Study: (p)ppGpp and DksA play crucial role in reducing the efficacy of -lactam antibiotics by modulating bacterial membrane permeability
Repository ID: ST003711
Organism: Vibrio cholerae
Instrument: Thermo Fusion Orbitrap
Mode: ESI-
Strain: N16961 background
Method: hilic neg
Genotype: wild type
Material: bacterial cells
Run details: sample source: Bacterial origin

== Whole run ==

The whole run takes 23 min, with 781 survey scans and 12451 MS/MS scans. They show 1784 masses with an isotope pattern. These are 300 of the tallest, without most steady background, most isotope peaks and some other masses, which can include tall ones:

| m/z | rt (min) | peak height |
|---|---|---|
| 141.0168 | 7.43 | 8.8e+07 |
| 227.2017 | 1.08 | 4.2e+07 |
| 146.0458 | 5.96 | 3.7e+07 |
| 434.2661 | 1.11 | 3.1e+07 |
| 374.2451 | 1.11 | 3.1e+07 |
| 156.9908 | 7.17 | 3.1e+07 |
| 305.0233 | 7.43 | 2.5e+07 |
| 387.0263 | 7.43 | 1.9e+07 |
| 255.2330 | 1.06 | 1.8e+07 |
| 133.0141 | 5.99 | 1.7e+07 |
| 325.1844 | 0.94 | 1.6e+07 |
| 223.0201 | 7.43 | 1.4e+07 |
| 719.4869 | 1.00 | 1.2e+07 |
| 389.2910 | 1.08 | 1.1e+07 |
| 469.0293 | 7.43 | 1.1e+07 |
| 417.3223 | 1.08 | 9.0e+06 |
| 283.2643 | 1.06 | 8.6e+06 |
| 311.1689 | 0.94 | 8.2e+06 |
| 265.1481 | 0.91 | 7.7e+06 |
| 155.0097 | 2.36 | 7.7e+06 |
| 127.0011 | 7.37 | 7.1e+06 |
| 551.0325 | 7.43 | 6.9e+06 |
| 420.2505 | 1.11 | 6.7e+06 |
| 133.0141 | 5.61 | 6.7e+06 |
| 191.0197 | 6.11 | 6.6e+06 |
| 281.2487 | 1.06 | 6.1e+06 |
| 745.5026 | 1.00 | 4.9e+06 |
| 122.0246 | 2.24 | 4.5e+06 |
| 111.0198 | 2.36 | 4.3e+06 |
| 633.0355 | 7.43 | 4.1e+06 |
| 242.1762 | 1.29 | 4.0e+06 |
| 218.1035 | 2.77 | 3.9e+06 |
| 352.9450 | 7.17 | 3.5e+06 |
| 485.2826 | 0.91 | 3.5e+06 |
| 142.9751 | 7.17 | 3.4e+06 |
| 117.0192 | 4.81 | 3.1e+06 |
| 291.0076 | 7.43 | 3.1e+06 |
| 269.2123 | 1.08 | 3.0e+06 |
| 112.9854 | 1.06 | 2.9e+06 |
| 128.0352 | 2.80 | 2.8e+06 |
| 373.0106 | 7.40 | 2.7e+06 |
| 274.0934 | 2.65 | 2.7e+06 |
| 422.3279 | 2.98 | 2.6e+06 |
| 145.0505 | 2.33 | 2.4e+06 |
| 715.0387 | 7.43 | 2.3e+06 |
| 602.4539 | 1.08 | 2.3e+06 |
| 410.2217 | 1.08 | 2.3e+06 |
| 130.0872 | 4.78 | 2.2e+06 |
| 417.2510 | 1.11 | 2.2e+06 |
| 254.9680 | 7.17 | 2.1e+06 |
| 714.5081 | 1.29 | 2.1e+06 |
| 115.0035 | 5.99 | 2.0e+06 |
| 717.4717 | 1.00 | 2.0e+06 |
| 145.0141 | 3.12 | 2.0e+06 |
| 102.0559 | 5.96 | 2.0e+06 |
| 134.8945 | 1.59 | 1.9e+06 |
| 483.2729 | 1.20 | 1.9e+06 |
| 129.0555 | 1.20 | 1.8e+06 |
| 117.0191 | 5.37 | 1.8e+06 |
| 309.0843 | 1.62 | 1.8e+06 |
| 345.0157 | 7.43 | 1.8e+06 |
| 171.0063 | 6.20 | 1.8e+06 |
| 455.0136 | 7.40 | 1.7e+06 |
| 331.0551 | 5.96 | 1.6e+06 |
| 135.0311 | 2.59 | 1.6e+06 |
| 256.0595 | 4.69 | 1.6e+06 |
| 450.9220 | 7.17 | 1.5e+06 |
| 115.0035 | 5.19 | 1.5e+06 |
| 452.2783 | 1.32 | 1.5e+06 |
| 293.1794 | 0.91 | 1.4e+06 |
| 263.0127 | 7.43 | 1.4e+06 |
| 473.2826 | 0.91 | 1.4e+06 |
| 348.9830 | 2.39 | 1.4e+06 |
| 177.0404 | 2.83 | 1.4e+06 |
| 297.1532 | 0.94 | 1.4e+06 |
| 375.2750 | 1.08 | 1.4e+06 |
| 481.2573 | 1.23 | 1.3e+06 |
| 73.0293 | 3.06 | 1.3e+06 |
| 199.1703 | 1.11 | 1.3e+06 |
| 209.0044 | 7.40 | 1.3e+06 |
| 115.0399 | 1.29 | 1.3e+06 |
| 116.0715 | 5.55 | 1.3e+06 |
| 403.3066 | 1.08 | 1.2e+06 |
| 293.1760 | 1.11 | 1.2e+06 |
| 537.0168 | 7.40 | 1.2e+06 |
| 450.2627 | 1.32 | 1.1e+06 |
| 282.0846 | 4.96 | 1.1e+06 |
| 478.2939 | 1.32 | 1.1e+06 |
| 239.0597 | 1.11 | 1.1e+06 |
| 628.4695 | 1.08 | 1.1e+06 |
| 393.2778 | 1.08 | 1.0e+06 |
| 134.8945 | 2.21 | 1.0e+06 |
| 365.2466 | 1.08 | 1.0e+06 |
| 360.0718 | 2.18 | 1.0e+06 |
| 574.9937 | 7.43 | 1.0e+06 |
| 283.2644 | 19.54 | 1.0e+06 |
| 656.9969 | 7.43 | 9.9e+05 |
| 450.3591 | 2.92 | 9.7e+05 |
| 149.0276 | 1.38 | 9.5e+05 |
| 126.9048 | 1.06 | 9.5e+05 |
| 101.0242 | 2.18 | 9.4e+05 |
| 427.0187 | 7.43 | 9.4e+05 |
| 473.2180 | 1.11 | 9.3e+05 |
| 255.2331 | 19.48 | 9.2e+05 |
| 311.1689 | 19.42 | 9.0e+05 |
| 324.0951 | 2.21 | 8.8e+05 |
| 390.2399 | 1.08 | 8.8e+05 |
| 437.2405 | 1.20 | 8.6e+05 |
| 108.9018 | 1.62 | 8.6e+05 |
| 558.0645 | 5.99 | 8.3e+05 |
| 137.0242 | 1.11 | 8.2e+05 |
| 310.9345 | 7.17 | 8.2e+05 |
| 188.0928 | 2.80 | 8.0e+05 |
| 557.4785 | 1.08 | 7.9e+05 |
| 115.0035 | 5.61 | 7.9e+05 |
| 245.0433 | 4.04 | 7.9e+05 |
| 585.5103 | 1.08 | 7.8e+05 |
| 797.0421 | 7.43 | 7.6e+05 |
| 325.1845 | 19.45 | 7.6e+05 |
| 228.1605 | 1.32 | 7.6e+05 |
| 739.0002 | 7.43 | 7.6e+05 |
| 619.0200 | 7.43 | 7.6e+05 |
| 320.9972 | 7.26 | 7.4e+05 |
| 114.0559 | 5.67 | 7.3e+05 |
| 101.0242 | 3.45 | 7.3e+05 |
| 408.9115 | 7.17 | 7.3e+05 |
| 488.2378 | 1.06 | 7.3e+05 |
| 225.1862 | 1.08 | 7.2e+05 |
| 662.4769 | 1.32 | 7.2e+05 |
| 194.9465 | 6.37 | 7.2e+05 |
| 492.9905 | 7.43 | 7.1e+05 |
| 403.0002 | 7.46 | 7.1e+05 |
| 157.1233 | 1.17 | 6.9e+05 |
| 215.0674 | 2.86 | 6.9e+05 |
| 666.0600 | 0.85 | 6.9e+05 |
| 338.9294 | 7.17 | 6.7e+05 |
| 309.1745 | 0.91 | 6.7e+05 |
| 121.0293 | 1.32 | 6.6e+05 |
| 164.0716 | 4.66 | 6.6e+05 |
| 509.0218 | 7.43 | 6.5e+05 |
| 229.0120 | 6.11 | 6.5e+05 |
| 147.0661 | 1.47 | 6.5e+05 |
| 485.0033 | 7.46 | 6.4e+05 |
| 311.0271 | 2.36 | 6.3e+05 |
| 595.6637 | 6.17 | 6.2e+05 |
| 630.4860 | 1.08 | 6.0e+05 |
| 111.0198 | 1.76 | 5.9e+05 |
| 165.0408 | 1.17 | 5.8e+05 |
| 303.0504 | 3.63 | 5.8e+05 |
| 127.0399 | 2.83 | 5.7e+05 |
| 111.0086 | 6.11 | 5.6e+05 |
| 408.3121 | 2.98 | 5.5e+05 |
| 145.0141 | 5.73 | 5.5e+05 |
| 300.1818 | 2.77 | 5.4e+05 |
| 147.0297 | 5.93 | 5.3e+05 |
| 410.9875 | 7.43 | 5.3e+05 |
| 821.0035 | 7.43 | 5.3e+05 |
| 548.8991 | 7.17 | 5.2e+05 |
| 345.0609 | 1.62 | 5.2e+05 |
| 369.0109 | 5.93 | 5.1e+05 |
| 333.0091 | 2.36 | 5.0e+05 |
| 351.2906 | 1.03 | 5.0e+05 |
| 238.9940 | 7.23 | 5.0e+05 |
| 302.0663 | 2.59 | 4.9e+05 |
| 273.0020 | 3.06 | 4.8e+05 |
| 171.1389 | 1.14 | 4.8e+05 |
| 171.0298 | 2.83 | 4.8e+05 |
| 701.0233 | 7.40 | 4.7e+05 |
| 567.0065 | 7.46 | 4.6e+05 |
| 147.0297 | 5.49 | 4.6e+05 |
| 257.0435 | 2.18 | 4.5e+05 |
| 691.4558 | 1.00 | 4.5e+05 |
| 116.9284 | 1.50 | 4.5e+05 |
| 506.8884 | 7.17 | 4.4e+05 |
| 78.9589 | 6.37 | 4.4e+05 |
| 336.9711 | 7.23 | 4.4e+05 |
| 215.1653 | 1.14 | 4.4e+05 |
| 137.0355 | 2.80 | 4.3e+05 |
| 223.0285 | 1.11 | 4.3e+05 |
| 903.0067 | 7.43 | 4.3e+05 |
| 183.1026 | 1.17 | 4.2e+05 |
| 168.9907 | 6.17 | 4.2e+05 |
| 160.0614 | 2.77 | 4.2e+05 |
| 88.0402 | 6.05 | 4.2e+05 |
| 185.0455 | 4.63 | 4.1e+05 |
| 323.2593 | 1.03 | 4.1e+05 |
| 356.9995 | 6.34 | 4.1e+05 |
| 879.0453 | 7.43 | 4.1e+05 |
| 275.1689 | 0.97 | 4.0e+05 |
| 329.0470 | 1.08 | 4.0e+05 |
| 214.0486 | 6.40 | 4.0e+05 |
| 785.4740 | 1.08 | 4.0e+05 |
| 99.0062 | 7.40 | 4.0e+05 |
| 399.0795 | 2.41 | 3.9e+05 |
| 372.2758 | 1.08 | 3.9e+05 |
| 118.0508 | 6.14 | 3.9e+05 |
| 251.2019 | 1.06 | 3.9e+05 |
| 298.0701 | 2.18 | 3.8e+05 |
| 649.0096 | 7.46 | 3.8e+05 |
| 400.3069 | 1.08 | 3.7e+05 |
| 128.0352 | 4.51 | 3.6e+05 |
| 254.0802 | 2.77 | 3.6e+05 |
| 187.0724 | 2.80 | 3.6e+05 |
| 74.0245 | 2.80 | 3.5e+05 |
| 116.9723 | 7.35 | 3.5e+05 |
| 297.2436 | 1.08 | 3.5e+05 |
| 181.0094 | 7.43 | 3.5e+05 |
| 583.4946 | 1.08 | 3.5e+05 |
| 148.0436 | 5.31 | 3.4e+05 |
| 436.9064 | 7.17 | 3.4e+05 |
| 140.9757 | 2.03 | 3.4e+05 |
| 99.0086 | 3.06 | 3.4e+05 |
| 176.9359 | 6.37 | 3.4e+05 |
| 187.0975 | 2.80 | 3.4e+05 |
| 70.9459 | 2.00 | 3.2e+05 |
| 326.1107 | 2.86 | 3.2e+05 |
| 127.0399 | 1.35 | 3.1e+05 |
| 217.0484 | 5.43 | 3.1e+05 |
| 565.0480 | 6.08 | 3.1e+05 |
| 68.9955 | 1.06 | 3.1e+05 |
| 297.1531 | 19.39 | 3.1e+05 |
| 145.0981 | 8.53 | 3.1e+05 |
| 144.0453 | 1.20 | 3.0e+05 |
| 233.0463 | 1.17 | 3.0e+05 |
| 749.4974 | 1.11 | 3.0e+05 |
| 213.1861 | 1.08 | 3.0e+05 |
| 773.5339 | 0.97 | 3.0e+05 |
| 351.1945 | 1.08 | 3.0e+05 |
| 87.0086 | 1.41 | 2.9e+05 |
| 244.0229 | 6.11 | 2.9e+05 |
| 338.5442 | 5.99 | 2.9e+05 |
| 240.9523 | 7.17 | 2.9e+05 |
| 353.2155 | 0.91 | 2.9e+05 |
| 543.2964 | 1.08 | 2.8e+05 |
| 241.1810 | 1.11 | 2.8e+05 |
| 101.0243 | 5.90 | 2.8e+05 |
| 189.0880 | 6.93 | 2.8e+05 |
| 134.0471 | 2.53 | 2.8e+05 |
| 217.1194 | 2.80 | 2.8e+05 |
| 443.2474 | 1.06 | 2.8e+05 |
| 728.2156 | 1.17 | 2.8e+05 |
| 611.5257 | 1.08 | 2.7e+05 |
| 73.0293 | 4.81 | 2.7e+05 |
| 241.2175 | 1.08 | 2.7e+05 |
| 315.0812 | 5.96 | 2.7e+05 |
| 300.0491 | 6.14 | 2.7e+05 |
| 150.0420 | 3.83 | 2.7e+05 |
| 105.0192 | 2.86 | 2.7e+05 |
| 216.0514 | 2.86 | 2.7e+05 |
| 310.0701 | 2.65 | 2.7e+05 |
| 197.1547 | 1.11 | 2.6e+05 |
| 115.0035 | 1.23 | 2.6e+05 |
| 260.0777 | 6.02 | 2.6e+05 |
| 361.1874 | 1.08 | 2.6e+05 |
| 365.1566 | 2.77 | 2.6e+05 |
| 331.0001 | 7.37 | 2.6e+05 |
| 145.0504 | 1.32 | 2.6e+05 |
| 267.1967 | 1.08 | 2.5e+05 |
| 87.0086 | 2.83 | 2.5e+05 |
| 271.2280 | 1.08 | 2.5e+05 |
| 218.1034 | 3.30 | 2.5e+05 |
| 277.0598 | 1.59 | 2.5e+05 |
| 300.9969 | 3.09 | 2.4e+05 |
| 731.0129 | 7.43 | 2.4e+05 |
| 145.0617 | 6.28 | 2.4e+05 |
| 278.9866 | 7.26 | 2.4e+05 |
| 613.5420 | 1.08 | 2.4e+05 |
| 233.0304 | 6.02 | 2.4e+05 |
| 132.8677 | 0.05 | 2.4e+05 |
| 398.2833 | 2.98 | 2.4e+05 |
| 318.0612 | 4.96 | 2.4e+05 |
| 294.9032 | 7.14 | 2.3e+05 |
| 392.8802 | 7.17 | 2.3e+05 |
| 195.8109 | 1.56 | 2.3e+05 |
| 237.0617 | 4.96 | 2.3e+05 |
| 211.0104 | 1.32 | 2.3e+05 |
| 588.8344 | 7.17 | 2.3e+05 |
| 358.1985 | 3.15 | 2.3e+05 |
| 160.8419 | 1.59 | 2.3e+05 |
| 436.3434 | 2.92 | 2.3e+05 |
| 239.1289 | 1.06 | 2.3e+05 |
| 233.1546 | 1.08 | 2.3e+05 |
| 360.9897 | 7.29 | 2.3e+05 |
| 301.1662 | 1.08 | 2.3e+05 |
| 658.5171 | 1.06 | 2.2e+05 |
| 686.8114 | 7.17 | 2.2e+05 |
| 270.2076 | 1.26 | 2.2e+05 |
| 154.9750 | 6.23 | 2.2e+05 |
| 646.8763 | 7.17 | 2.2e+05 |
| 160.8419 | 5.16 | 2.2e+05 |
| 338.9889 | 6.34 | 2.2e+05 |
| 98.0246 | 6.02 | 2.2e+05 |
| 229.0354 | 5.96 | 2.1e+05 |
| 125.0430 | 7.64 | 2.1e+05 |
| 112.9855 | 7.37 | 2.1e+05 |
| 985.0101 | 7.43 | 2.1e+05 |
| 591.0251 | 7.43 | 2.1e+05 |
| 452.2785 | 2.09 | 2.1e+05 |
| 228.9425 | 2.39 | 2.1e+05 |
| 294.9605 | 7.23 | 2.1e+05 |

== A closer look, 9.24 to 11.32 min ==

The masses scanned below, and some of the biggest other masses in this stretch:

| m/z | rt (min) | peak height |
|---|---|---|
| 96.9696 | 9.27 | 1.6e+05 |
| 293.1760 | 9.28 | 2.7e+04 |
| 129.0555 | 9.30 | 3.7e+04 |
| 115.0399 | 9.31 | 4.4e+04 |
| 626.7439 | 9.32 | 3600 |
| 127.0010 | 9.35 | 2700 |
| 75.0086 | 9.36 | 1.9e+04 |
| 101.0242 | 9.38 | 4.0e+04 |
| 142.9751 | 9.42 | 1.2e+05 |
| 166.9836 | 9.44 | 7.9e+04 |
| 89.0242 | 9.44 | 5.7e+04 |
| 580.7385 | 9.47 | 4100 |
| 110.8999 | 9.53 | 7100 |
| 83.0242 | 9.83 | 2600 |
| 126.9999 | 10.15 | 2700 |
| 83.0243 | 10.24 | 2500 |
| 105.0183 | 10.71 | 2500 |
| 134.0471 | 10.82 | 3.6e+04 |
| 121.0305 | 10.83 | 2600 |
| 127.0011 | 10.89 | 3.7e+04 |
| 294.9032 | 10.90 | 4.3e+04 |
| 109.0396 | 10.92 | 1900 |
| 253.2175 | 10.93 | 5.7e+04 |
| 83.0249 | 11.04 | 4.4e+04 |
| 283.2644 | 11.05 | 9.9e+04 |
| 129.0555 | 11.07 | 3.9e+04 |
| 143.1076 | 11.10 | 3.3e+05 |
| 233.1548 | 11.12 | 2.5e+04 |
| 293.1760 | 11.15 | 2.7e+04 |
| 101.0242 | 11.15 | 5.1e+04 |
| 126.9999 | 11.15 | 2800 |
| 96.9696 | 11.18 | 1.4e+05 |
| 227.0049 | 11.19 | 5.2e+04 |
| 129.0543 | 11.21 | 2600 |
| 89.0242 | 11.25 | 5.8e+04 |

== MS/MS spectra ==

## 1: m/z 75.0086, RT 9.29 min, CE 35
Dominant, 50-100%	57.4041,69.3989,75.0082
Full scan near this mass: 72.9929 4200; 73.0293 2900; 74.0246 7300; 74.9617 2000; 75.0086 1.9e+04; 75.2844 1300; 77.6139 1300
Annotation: The ion is C2H3O3-. Possibly formed in the source. Much of the strong signal is not assigned to this ion.

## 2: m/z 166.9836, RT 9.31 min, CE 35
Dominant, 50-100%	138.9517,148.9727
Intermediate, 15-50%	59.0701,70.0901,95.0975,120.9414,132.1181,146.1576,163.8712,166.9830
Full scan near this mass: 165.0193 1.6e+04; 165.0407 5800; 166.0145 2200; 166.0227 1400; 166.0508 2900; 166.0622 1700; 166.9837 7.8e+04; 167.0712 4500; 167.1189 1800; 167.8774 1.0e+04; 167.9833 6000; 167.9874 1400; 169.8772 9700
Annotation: Precursor loses H2O to 148.9727, C2H4 to 138.9517, C2H6O to 120.9414.

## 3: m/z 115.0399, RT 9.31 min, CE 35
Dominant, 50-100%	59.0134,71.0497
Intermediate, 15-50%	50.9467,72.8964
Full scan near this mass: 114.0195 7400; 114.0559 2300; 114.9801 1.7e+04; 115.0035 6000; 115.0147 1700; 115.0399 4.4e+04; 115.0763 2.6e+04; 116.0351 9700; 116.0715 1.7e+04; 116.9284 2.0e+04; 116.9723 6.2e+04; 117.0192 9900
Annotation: Ion formula probably C5H7O3-. The spectrum may be mixed.
Assigned peaks: 59.0134 C2H3O2-; 71.0497 C4H7O-
Structure candidates for C5H8O3 [M-H]-, most likely first: 5-oxopentanoate, O=CCCCC(=O)O, p=0.25; 4-hydroxypent-2-enoic acid, CC(O)C=CC(=O)O, p=0.04; other, p=0.71

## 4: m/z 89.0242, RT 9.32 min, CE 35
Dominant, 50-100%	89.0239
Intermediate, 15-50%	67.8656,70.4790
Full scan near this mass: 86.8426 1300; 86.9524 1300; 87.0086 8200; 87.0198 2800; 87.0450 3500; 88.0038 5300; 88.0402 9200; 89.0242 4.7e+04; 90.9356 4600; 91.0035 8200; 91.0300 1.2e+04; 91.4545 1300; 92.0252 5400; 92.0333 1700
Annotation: The ion is C3H5O3-. This scan alone may not settle the call.

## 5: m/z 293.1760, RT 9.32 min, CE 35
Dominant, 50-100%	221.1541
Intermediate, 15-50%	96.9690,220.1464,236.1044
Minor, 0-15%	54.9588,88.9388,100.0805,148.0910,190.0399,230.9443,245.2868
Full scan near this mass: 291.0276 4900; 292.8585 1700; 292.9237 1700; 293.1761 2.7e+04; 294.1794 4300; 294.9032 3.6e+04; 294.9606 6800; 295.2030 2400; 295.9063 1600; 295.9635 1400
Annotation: The ion is C17H25O4-. This scan alone may not settle the call.
Assigned peaks: 220.1464 C14H20O2-•; 221.1541 C14H21O2-; 236.1044 C13H16O4-•

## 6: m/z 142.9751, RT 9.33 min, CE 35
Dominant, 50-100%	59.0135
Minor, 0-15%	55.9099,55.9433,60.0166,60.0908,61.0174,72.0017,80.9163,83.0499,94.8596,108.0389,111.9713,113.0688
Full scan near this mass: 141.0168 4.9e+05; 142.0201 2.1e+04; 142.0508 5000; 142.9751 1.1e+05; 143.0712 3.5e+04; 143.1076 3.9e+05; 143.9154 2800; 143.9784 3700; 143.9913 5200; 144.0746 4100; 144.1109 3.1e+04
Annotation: Ion formula probably C2H4ClO5-. This ion alone may not settle the call. The spectrum may be mixed.

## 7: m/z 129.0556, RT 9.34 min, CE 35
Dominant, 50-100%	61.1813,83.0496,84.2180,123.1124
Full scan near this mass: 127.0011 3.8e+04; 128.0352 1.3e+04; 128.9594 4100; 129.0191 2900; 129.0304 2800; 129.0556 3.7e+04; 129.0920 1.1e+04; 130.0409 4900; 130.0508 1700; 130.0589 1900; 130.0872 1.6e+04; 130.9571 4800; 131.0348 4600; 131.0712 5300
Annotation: The ion is C6H9O3-. This scan alone may not settle the call. Much of the strong signal is not assigned to this ion.

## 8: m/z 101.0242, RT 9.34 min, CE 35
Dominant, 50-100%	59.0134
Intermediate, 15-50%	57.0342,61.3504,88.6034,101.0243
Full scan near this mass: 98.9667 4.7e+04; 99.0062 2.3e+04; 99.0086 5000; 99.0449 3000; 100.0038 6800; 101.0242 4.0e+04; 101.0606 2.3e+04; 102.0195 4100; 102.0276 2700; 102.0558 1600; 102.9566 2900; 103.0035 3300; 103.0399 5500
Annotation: The ion is C4H5O3-.
Assigned peaks: 57.0342 C3H5O-; 59.0134 C2H3O2-; 101.0243 C4H5O3- (precursor)

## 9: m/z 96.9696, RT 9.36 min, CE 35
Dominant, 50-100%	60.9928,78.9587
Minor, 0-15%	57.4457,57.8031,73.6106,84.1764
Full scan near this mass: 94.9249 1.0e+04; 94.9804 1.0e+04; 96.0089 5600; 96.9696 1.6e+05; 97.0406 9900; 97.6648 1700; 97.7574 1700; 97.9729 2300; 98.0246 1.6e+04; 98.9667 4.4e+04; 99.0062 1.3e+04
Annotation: Likely formula CH3ClO3 ([M-H]-, ion CH2ClO3-). This scan alone may not settle the call.
Assigned peaks: 60.9928 CHO3-; 78.9587 CClO2-
Structure candidates, most likely first: chloromethanetriol, OC(O)(O)Cl as [M-H]-, p=0.28; Carbonic acid, O=C(O)O as [M+Cl]-, p=0.05; other, p=0.67

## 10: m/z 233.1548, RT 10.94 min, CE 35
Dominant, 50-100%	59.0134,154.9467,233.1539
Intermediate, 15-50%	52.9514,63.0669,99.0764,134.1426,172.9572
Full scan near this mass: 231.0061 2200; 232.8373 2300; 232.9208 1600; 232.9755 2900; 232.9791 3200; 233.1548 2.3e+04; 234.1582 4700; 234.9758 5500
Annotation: Ion formula probably C15H21O2-. This scan alone may not settle the call. Much of the strong signal is not assigned to this ion.

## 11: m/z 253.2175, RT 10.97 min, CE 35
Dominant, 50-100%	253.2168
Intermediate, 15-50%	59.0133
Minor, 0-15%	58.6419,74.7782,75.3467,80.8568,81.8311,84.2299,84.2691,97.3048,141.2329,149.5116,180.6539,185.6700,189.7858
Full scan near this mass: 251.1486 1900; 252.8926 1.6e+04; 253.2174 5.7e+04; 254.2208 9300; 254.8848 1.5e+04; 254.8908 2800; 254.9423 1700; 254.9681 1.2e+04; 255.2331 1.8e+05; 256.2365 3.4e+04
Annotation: The ion is C16H29O2-. This scan alone may not settle the call.

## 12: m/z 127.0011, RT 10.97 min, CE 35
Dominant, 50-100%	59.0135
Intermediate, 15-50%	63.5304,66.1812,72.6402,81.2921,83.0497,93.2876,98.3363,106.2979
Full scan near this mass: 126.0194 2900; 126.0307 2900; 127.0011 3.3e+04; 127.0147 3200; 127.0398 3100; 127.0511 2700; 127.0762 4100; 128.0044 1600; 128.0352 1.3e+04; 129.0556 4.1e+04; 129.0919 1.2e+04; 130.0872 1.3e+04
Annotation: Ion formula probably C3H4NaO4-. This ion alone may not settle the call. Much of the strong signal is not assigned to this ion.

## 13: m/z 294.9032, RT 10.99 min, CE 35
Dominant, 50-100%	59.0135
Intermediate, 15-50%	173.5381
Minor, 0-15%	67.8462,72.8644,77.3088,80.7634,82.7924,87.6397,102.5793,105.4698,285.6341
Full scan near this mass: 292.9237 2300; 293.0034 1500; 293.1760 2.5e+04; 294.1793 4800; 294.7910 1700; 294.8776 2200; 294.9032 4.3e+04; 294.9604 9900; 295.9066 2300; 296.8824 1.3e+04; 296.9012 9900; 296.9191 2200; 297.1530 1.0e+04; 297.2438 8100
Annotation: Probably not a sample metabolite as such: salt cluster ion, C4H6O8ClK2-. This scan alone may not settle the call.

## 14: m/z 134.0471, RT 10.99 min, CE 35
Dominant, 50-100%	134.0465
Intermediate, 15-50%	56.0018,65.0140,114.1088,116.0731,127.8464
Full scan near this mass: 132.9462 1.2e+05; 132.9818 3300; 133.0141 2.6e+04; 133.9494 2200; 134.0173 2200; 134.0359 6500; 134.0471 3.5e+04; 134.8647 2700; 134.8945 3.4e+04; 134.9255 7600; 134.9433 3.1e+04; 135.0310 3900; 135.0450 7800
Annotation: The ion is C5H4N5-. This scan alone may not settle the call.

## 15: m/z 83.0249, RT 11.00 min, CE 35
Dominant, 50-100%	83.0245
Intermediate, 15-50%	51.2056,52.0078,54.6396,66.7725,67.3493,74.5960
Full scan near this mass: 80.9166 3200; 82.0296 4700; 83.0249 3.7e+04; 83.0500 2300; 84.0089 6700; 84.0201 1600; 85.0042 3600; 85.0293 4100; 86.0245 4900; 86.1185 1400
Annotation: Ion formula probably C3H3N2O-. This scan alone may not settle the call. Much of the strong signal is not assigned to this ion.

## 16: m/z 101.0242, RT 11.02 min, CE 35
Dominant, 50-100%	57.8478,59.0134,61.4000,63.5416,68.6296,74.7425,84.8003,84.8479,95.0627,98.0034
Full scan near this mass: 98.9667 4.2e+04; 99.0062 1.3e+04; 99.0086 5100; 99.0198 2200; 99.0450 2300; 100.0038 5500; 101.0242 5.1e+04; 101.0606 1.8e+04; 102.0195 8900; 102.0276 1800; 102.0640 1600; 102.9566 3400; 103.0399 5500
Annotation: The ion is C4H5O3-. This scan alone may not settle the call. Much of the strong signal is not assigned to this ion.

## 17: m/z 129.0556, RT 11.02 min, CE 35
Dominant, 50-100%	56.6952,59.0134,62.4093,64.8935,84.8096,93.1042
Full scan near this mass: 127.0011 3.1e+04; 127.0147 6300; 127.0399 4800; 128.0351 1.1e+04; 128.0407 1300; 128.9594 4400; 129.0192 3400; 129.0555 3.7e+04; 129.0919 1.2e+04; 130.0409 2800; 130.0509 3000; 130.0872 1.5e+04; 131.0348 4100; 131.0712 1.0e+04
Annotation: The ion is C6H9O3-. This scan alone may not settle the call. Much of the strong signal is not assigned to this ion.

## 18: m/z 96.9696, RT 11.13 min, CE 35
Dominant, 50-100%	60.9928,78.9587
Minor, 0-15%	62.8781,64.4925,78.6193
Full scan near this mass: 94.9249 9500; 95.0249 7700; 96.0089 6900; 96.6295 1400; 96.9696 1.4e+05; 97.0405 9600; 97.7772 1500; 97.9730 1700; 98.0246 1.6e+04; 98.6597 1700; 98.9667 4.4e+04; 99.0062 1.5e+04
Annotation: Ion formula probably CH2ClO3-. This scan alone may not settle the call.
Assigned peaks: 60.9928 CHO3-; 78.9587 CClO2-
Structure candidates, most likely first: chloromethanetriol, OC(O)(O)Cl as [M-H]-, p=0.21; Carbonic acid, O=C(O)O as [M+Cl]-, p=0.04; other, p=0.75

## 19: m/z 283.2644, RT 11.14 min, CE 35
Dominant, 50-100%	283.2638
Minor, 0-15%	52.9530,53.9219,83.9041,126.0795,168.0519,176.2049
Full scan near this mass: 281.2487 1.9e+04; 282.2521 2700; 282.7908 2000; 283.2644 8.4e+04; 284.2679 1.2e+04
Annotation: Ion formula probably C18H35O2-.

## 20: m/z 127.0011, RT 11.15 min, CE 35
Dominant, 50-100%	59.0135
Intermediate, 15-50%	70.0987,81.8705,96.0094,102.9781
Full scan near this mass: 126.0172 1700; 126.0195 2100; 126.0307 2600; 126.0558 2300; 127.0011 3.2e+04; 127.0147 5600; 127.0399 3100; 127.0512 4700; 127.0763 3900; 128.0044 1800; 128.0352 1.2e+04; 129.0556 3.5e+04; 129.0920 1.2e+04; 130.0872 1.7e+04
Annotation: Ion formula probably C3H4NaO4-. This ion alone may not settle the call.
Assigned peaks: 59.0135 C2H3O2-

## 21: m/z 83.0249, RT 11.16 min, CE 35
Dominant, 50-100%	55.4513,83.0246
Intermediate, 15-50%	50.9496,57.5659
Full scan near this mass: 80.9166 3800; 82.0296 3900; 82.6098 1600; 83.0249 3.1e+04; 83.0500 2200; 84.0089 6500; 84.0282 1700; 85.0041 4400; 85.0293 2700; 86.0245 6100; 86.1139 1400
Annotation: Ion formula probably C3H3N2O-. This scan alone may not settle the call. Much of the strong signal is not assigned to this ion.

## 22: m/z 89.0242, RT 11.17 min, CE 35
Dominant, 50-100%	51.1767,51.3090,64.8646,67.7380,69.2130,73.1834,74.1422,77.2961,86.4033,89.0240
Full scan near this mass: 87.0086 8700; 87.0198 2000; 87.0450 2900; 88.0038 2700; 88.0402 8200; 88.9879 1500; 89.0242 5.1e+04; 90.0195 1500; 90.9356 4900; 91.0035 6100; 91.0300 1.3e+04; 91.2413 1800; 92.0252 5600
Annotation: Ion formula probably C3H5O3-. This scan alone may not settle the call. Much of the strong signal is not assigned to this ion.

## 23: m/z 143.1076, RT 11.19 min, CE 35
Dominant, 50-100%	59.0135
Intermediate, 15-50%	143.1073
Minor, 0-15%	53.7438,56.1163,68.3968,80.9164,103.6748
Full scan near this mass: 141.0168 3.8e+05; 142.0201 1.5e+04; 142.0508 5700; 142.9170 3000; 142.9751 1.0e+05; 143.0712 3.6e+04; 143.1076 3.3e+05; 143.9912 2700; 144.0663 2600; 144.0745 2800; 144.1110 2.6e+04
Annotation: Likely formula C8H16O2 ([M-H]-, ion C8H15O2-).
Assigned peaks: 59.0135 C2H3O2-; 143.1073 C8H15O2- (precursor)
Structure candidates for C8H16O2 [M-H]-, most likely first: octanoate, CCCCCCCC(=O)O, p=0.27; Hexyl acetate, CCCCCCOC(C)=O, p=0.06; other, p=0.67

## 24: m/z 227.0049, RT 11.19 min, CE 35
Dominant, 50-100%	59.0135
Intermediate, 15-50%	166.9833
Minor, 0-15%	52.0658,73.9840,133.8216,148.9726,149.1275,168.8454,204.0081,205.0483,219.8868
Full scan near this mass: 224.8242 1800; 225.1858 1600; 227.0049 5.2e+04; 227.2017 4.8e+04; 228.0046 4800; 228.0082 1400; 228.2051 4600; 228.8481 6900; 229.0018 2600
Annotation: Precursor loses C2H4O2 to 166.9833.

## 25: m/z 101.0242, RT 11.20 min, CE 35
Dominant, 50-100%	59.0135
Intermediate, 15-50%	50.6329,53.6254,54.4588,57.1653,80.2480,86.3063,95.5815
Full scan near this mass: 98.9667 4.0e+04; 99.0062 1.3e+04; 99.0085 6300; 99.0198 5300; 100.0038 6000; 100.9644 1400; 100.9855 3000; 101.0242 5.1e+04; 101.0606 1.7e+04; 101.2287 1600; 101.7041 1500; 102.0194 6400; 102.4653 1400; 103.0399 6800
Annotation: The ion is C4H5O3-. This scan alone may not settle the call. Much of the strong signal is not assigned to this ion.

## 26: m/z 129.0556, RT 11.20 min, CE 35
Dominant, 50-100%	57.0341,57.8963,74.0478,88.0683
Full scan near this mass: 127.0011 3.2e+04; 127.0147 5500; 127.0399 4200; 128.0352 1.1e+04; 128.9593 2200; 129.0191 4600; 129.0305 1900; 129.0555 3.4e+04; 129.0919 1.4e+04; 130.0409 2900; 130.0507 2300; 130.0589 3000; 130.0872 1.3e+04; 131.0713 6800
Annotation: Ion formula probably C6H9O3-. This scan alone may not settle the call. Much of the strong signal is not assigned to this ion.

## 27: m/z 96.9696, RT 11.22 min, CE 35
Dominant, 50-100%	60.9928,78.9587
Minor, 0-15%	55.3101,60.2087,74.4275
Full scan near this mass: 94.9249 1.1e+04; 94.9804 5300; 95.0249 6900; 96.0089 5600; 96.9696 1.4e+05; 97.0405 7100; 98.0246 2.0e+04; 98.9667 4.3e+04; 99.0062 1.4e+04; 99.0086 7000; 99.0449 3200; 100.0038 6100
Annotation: Ion formula probably CH2ClO3-. This scan alone may not settle the call.
Assigned peaks: 60.9928 CHO3-; 78.9587 CClO2-
Structure candidates, most likely first: chloromethanetriol, OC(O)(O)Cl as [M-H]-, p=0.21; Carbonic acid, O=C(O)O as [M+Cl]-, p=0.04; other, p=0.75

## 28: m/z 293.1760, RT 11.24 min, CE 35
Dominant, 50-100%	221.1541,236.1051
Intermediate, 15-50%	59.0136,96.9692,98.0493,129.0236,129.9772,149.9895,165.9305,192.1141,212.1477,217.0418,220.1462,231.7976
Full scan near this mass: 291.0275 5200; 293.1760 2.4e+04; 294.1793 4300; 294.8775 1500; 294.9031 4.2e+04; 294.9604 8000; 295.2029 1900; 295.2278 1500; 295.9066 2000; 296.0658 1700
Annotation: The ion is C17H25O4-. This scan alone may not settle the call.
Assigned peaks: 59.0136 C2H3O2-; 192.1141 C12H16O2-•; 220.1462 C14H20O2-•; 221.1541 C14H21O2-; 236.1051 C13H16O4-•

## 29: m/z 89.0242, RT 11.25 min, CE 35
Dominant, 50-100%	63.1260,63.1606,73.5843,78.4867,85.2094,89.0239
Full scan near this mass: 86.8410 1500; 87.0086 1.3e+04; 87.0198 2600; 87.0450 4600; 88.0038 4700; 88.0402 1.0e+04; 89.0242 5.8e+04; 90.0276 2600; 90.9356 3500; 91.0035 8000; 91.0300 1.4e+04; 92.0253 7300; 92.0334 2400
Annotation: Ion formula probably C3H5O3-. This scan alone may not settle the call. Much of the strong signal is not assigned to this ion.

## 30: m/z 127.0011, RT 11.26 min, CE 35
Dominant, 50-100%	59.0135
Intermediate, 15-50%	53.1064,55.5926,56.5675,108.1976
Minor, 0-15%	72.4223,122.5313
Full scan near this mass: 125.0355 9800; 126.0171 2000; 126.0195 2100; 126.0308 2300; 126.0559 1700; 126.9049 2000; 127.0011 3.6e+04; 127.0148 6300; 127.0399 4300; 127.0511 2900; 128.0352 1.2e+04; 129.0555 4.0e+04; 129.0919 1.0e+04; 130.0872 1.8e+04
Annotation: The ion is C3H4NaO4-. This ion alone may not settle the call.
Assigned peaks: 59.0135 C2H3O2-

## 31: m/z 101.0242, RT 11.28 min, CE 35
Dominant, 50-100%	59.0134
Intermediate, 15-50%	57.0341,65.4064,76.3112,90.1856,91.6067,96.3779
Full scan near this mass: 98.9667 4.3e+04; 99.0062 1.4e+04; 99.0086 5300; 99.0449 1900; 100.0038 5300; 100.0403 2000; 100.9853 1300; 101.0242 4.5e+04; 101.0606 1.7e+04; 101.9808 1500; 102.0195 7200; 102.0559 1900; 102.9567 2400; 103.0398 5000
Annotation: Ion formula probably C4H5O3-. Much of the strong signal is not assigned to this ion.

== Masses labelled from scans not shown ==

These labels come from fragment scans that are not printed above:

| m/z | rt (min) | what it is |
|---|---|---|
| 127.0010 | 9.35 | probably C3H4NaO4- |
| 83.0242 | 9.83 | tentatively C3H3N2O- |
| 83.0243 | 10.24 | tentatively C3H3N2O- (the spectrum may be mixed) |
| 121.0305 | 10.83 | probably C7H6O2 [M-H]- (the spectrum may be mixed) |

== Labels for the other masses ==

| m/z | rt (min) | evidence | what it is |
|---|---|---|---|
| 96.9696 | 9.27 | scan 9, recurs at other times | probably CH3ClO3 [M-H]- (perhaps background, or a peak's tail) |
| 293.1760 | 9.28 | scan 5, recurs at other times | probably C17H25O4- (perhaps background, or a peak's tail) |
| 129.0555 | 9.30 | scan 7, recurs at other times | probably C6H9O3- (the spectrum may be mixed) (perhaps background, or a peak's tail) |
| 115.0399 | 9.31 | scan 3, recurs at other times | tentatively C5H7O3- (the spectrum may be mixed) (perhaps background, or a peak's tail) |
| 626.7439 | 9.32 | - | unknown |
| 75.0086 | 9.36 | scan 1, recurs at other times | probably C2H3O3- (the spectrum may be mixed) (perhaps background, or a peak's tail) |
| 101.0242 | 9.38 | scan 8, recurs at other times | C4H5O3- (perhaps background, or a peak's tail) |
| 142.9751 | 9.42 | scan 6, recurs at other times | tentatively C2H4ClO5- (the spectrum may be mixed) (perhaps background, or a peak's tail) |
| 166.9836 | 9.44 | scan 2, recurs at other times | unknown (perhaps background, or a peak's tail) |
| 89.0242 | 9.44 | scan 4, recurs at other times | probably C3H5O3- (perhaps background, or a peak's tail) |
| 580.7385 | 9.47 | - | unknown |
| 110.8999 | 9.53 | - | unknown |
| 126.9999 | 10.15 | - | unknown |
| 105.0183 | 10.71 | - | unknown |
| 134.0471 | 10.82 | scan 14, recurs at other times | probably C5H4N5- (perhaps background, or a peak's tail) |
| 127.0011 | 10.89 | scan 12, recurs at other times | tentatively C3H4NaO4- (the spectrum may be mixed) (perhaps background, or a peak's tail) |
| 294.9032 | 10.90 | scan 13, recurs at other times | probably a salt cluster ion (perhaps background, or a peak's tail) |
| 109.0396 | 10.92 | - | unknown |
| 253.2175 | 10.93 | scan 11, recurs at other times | probably C16H29O2- (perhaps background, or a peak's tail) |
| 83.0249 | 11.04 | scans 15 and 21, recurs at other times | tentatively C3H3N2O- (the spectrum may be mixed) (perhaps background, or a peak's tail) |
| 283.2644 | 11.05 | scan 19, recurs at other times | tentatively C18H35O2- (perhaps background, or a peak's tail) |
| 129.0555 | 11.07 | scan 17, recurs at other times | probably C6H9O3- (the spectrum may be mixed) (perhaps background, or a peak's tail) |
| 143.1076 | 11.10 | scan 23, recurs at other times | probably C8H16O2 [M-H]- (perhaps background, or a peak's tail) |
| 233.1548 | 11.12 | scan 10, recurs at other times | tentatively C15H21O2- (the spectrum may be mixed) (perhaps background, or a peak's tail) |
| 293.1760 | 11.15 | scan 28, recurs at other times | probably C17H25O4- (perhaps background, or a peak's tail) |
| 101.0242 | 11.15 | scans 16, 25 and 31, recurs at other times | probably C4H5O3- (the spectrum may be mixed) (perhaps background, or a peak's tail) |
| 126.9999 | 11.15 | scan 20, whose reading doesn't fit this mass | unknown |
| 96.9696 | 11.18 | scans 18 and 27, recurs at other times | tentatively CH2ClO3- (perhaps background, or a peak's tail) |
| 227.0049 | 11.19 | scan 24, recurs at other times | unknown (perhaps background, or a peak's tail) |
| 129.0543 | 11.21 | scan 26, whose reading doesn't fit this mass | unknown |
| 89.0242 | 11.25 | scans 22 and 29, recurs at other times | tentatively C3H5O3- (the spectrum may be mixed) (perhaps background, or a peak's tail) |